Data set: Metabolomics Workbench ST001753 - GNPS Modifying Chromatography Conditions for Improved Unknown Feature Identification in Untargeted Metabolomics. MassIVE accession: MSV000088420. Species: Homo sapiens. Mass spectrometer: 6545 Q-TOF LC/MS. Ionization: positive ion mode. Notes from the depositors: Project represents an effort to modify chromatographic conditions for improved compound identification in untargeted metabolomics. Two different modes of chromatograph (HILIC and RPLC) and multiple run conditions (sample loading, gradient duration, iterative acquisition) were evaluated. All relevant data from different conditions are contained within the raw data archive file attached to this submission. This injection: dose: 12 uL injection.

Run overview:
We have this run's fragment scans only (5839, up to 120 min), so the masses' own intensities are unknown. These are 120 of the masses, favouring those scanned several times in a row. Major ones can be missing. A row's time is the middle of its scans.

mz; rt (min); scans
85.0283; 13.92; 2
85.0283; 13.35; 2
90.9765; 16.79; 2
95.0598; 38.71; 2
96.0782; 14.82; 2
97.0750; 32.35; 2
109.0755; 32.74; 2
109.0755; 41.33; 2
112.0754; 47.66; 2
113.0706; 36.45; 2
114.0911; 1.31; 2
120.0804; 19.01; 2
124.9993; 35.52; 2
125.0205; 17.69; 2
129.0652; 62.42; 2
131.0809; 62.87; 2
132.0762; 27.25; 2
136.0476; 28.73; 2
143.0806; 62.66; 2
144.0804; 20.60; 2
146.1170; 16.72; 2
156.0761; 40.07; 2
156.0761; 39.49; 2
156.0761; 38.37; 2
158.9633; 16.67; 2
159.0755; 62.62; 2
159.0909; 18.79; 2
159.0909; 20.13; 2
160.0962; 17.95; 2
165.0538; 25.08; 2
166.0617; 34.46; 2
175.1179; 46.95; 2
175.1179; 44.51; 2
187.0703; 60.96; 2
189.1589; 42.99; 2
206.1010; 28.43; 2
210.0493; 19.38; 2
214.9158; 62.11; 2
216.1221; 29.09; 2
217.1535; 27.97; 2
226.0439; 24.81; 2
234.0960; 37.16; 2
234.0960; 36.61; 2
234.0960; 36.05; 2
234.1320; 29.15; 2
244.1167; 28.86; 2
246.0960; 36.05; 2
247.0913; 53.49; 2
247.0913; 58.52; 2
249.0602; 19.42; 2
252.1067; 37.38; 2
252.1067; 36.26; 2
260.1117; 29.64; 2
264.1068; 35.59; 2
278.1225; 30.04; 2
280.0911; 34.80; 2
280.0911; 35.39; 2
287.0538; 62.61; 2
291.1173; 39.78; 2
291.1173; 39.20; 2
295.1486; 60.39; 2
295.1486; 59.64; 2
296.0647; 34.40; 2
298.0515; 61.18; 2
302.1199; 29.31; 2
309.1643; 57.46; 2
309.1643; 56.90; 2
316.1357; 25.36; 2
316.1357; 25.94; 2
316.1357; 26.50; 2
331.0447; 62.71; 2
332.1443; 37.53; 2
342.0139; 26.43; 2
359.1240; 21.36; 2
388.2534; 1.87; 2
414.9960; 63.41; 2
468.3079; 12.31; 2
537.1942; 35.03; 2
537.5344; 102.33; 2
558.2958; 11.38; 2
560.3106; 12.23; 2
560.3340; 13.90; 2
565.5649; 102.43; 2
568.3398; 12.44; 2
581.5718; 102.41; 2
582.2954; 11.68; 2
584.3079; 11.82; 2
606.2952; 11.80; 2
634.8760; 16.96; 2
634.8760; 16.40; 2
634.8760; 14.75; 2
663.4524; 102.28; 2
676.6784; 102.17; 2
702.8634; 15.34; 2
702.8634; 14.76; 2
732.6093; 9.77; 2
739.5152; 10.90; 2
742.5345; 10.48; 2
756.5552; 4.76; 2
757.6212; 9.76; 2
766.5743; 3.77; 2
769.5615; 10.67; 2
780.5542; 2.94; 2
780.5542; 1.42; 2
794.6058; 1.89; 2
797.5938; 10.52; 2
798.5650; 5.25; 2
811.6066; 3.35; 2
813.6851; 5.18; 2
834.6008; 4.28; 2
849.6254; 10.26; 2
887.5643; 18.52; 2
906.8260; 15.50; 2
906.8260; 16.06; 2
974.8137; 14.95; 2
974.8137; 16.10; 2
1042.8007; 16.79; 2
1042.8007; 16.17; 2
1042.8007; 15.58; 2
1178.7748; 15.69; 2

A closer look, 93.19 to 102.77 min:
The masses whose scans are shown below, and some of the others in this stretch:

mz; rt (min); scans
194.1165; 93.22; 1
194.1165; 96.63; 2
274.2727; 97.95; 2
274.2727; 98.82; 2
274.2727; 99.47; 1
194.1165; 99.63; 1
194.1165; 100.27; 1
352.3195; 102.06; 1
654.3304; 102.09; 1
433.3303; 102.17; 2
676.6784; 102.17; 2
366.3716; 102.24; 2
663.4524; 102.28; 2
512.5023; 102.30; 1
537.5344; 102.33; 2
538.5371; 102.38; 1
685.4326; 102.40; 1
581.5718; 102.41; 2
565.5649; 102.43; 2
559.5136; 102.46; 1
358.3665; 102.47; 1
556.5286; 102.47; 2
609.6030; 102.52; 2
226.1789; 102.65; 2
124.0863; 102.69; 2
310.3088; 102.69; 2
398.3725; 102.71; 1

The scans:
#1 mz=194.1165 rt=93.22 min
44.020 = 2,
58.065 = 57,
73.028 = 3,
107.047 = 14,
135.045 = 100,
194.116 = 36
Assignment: Tentatively (4-carboxyphenyl)methyl-trimethylazanium, C[N+](C)(C)Cc1ccc(C(=O)O)cc1 (C11H16NO2, [M]+). Estimated probability 0.58.
Annotated peaks: m/z 58.065 C3H8N+ | m/z 135.045 C8H7O2+ | m/z 194.116 C11H16NO2+ (precursor)
Chance of each structure for C11H16NO2 [M]+: (4-carboxyphenyl)methyl-trimethylazanium, C[N+](C)(C)Cc1ccc(C(=O)O)cc1: 58% | (3-carboxyphenyl)methyl-trimethylazanium, C[N+](C)(C)Cc1cccc(C(=O)O)c1: 6% | something else: 36%

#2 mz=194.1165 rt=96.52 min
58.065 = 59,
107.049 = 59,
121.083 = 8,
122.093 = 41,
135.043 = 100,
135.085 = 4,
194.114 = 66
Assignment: Neutral losses: C3H9N to 135.043. Tentative formulas, best first: C11H16NO2+, score 0.60. If right, neutral C11H15NO2, [M+H]+. If C11H16NO2+: assigned ions: 135.043 C8H7O2+, 107.049 C7H7O+, 58.065 C3H8N+. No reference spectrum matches.

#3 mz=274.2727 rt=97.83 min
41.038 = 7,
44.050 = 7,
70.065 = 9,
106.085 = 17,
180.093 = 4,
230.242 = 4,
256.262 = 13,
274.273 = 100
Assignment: Tentatively Lauryldiethanolamine, CCCCCCCCCCCCN(CCO)CCO or a related isomer (C16H35NO2, [M+H]+). Estimated probability 0.52.
Annotated peaks: m/z 41.038 C3H5+ | m/z 44.050 C2H6N+ | m/z 70.065 C4H8N+ | m/z 106.085 C4H12NO2+ | m/z 256.262 C16H34NO+ | m/z 274.273 C16H36NO2+ (precursor)

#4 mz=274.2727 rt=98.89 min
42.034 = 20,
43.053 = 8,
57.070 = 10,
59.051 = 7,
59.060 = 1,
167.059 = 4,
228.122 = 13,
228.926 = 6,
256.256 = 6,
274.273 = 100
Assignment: Likely formula C16H35NO2 ([M+H]+, ion C16H36NO2+).

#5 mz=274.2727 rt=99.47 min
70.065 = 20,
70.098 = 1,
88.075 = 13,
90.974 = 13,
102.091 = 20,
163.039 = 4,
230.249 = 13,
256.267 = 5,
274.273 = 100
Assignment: Tentatively Lauryldiethanolamine, CCCCCCCCCCCCN(CCO)CCO or a related isomer (C16H35NO2, [M+H]+). Estimated probability 0.61. Class: Organonitrogen compounds.
Annotated peaks: m/z 70.065 C4H8N+ | m/z 88.075 C4H10NO+ | m/z 102.091 C5H12NO+ | m/z 230.249 C14H32NO+ | m/z 274.273 C16H36NO2+ (precursor)

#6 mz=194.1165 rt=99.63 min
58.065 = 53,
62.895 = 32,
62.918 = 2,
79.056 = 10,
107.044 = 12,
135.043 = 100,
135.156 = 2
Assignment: Ion formula C11H16NO2+; adduct and structure open. This scan alone may not settle the call. Some main peaks are unassigned, so the spectrum may be mixed.

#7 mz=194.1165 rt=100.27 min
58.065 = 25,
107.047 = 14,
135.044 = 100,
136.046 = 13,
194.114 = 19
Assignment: Tentatively (4-carboxyphenyl)methyl-trimethylazanium, C[N+](C)(C)Cc1ccc(C(=O)O)cc1 (C11H16NO2, [M]+). Estimated probability 0.58.
Annotated peaks: m/z 58.065 C3H8N+ | m/z 135.044 C8H7O2+
Chance of each structure for C11H16NO2 [M]+: (4-carboxyphenyl)methyl-trimethylazanium, C[N+](C)(C)Cc1ccc(C(=O)O)cc1: 58% | (3-carboxyphenyl)methyl-trimethylazanium, C[N+](C)(C)Cc1cccc(C(=O)O)c1: 6% | something else: 36%

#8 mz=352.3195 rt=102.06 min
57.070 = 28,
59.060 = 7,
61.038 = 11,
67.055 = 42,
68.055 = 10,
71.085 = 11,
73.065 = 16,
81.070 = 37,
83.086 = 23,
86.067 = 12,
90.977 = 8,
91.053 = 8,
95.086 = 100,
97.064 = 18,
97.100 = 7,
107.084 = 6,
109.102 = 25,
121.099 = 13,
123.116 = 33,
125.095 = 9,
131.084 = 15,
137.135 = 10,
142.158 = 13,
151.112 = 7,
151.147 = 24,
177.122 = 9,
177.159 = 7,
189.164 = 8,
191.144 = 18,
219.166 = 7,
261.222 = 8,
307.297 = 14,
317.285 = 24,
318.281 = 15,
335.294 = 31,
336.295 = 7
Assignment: A weak lead: FA 22:3, C22H38O2, [M+NH4]+. Estimated probability 0.52.
Annotated peaks: m/z 57.070 C4H9+ | m/z 67.055 C5H7+ | m/z 71.085 C5H11+ | m/z 73.065 C4H9O+ | m/z 81.070 C6H9+ | m/z 83.086 C6H11+ | m/z 95.086 C7H11+ | m/z 97.064 C6H9O+ | m/z 97.100 C7H13+ | m/z 109.102 C8H13+ | m/z 123.116 C9H15+ | m/z 125.095 C8H13O+ | m/z 131.084 C10H11+ | m/z 151.112 C10H15O+ | m/z 189.164 C14H21+ | m/z 307.297 C21H39O+ | m/z 317.285 C22H37O+ | m/z 335.294 C22H39O2+

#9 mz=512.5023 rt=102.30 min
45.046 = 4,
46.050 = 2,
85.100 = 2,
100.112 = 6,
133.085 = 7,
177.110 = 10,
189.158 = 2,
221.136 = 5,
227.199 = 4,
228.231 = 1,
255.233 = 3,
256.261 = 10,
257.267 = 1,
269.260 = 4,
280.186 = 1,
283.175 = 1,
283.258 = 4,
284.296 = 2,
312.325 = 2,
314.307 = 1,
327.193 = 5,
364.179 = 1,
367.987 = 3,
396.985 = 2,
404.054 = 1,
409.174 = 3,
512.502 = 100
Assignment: Best ion formula, uncertain: C32H66NO3+.

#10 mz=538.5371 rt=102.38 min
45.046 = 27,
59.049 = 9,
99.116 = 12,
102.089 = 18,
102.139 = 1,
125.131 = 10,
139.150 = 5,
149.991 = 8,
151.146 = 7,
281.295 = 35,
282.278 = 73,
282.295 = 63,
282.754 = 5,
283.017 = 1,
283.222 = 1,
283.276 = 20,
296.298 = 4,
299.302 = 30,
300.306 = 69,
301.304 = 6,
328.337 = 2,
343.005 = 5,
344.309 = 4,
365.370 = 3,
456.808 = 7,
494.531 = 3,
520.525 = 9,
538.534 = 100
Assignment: Ion formula C34H69N2O2+; adduct and structure open. The selected precursor is its M+1 isotope peak.

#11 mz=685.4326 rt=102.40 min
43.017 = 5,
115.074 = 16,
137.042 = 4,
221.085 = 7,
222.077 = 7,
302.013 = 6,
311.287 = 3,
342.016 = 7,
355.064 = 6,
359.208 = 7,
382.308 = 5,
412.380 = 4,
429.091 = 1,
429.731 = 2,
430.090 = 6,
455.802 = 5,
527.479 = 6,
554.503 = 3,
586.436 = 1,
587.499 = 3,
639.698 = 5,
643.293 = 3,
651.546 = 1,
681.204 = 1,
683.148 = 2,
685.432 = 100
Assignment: Best ion formula, uncertain: C42H63NaO4P+. This ion alone may not settle the call.

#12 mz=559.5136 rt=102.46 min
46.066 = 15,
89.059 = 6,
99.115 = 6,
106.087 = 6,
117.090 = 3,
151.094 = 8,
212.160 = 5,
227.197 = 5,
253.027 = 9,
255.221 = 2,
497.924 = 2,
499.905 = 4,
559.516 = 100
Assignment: Best ion formula, uncertain: C34H68N2NaO2+. This ion alone may not settle the call.

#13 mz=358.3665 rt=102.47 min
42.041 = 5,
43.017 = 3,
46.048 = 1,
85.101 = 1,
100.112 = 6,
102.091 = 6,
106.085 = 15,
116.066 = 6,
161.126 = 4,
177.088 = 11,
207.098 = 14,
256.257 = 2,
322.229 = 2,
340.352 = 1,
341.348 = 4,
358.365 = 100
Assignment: Best ion formula, uncertain: C22H48NO2+.

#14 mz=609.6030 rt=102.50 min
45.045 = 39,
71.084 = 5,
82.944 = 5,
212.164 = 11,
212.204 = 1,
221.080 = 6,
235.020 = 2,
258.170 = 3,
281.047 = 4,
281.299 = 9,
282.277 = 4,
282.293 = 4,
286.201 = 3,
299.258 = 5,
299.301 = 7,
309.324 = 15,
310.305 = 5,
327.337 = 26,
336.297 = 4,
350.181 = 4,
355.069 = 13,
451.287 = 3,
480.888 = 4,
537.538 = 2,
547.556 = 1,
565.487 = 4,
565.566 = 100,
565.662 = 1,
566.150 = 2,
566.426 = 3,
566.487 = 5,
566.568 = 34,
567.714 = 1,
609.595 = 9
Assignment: Tentative formulas, best first: C42H77N2+, score 0.16. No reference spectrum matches.

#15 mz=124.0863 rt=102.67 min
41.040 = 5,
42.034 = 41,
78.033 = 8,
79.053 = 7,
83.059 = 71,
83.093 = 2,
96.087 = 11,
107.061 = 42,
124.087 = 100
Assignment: Ion formula C6H10N3+; adduct and structure open. Estimated probability 1.00.
Annotated peaks: m/z 41.040 C3H5+ | m/z 42.034 C2H4N+ | m/z 78.033 C5H4N+ | m/z 107.061 C6H7N2+ | m/z 124.087 C6H10N3+ (precursor)

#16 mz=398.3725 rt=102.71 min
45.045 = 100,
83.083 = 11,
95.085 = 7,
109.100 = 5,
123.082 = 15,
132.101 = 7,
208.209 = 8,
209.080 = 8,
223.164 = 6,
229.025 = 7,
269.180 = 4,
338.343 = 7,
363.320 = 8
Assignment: Fragments with one fitting formula: 95.085 C7H11+. Tentative formulas, best first: C23H48N3O2+, score 0.16. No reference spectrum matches.

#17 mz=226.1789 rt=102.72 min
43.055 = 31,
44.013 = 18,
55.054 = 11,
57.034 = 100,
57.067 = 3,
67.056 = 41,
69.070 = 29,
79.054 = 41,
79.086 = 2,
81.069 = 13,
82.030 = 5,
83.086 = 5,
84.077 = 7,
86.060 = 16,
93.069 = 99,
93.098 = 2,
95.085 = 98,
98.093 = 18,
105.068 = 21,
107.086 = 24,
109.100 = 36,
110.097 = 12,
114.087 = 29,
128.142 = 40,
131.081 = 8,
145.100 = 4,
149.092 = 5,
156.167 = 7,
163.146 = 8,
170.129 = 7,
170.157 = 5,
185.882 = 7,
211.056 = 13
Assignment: Best ion formula, uncertain: C13H24NO2+. Estimated probability 0.87.
Annotated peaks: m/z 43.055 C3H7+ | m/z 44.013 CH2NO+ | m/z 55.054 C4H7+ | m/z 57.034 C3H5O+ | m/z 69.070 C5H9+ | m/z 79.054 C6H7+ | m/z 81.069 C6H9+ | m/z 83.086 C6H11+ | m/z 86.060 C4H8NO+ | m/z 93.069 C7H9+ | m/z 95.085 C7H11+ | m/z 107.086 C8H11+ | m/z 109.100 C8H13+ | m/z 110.097 C7H12N+ | m/z 145.100 C11H13+

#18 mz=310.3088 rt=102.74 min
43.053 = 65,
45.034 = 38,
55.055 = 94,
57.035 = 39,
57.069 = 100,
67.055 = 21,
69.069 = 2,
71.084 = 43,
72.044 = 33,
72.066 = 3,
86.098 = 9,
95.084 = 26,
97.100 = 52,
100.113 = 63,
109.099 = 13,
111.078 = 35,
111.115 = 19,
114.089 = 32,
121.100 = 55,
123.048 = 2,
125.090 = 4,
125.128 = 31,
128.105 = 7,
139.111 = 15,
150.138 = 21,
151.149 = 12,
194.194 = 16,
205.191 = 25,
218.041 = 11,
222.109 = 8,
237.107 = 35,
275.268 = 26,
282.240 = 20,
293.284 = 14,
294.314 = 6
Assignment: Probably FA 20:1 amide, C20H39NO, as [M+H]+. Estimated probability 0.75.
Annotated peaks: m/z 43.053 C3H7+ | m/z 45.034 C2H5O+ | m/z 55.055 C4H7+ | m/z 57.069 C4H9+ | m/z 67.055 C5H7+ | m/z 72.044 C3H6NO+ | m/z 95.084 C7H11+ | m/z 97.100 C7H13+ | m/z 100.113 C6H14N+ | m/z 121.100 C9H13+ | m/z 139.111 C9H15O+ | m/z 293.284 C20H37O+

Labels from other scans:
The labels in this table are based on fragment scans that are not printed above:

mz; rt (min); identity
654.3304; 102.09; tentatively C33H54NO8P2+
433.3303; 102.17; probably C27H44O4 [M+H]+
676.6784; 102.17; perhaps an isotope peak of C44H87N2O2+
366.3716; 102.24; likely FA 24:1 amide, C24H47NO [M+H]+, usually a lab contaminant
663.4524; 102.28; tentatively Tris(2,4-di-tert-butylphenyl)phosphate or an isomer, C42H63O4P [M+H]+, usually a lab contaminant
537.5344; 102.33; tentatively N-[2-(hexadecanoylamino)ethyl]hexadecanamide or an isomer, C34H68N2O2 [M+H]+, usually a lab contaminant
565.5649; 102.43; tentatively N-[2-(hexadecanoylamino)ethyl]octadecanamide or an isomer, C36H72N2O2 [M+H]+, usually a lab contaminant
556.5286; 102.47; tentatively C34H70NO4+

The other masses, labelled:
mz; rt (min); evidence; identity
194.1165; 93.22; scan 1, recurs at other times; tentatively (4-carboxyphenyl)methyl-trimethylazanium, C11H16NO2 [M]+, usually a lab contaminant (perhaps background, or a peak's tail)
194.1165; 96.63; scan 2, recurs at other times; unlabelled (perhaps background, or a peak's tail)
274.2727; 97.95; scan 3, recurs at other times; tentatively Lauryldiethanolamine or an isomer, C16H35NO2 [M+H]+, usually a lab contaminant (perhaps background, or a peak's tail)
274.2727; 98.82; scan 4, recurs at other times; probably C16H35NO2 [M+H]+ (perhaps background, or a peak's tail)
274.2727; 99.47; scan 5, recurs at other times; tentatively Lauryldiethanolamine or an isomer, C16H35NO2 [M+H]+, usually a lab contaminant (perhaps background, or a peak's tail)
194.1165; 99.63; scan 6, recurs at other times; probably C11H16NO2+ (the spectrum may be mixed) (perhaps background, or a peak's tail)
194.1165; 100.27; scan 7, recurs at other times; tentatively (4-carboxyphenyl)methyl-trimethylazanium, C11H16NO2 [M]+, usually a lab contaminant (perhaps background, or a peak's tail)
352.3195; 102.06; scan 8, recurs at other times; tentatively FA 22:3, C22H38O2 [M+NH4]+ (perhaps background, or a peak's tail)
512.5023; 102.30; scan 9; tentatively C32H66NO3+
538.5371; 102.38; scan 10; perhaps an isotope peak of C34H69N2O2+
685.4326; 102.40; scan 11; tentatively C42H63NaO4P+
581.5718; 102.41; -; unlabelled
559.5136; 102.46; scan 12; tentatively C34H68N2NaO2+
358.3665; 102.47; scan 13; tentatively C22H48NO2+
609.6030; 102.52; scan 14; unlabelled
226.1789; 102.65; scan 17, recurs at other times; tentatively C13H24NO2+ (perhaps background, or a peak's tail)
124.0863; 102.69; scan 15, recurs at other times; C6H10N3+ (perhaps background, or a peak's tail)
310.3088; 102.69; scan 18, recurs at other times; likely FA 20:1 amide, C20H39NO [M+H]+ (perhaps background, or a peak's tail)
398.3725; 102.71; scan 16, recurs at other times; unlabelled (perhaps background, or a peak's tail)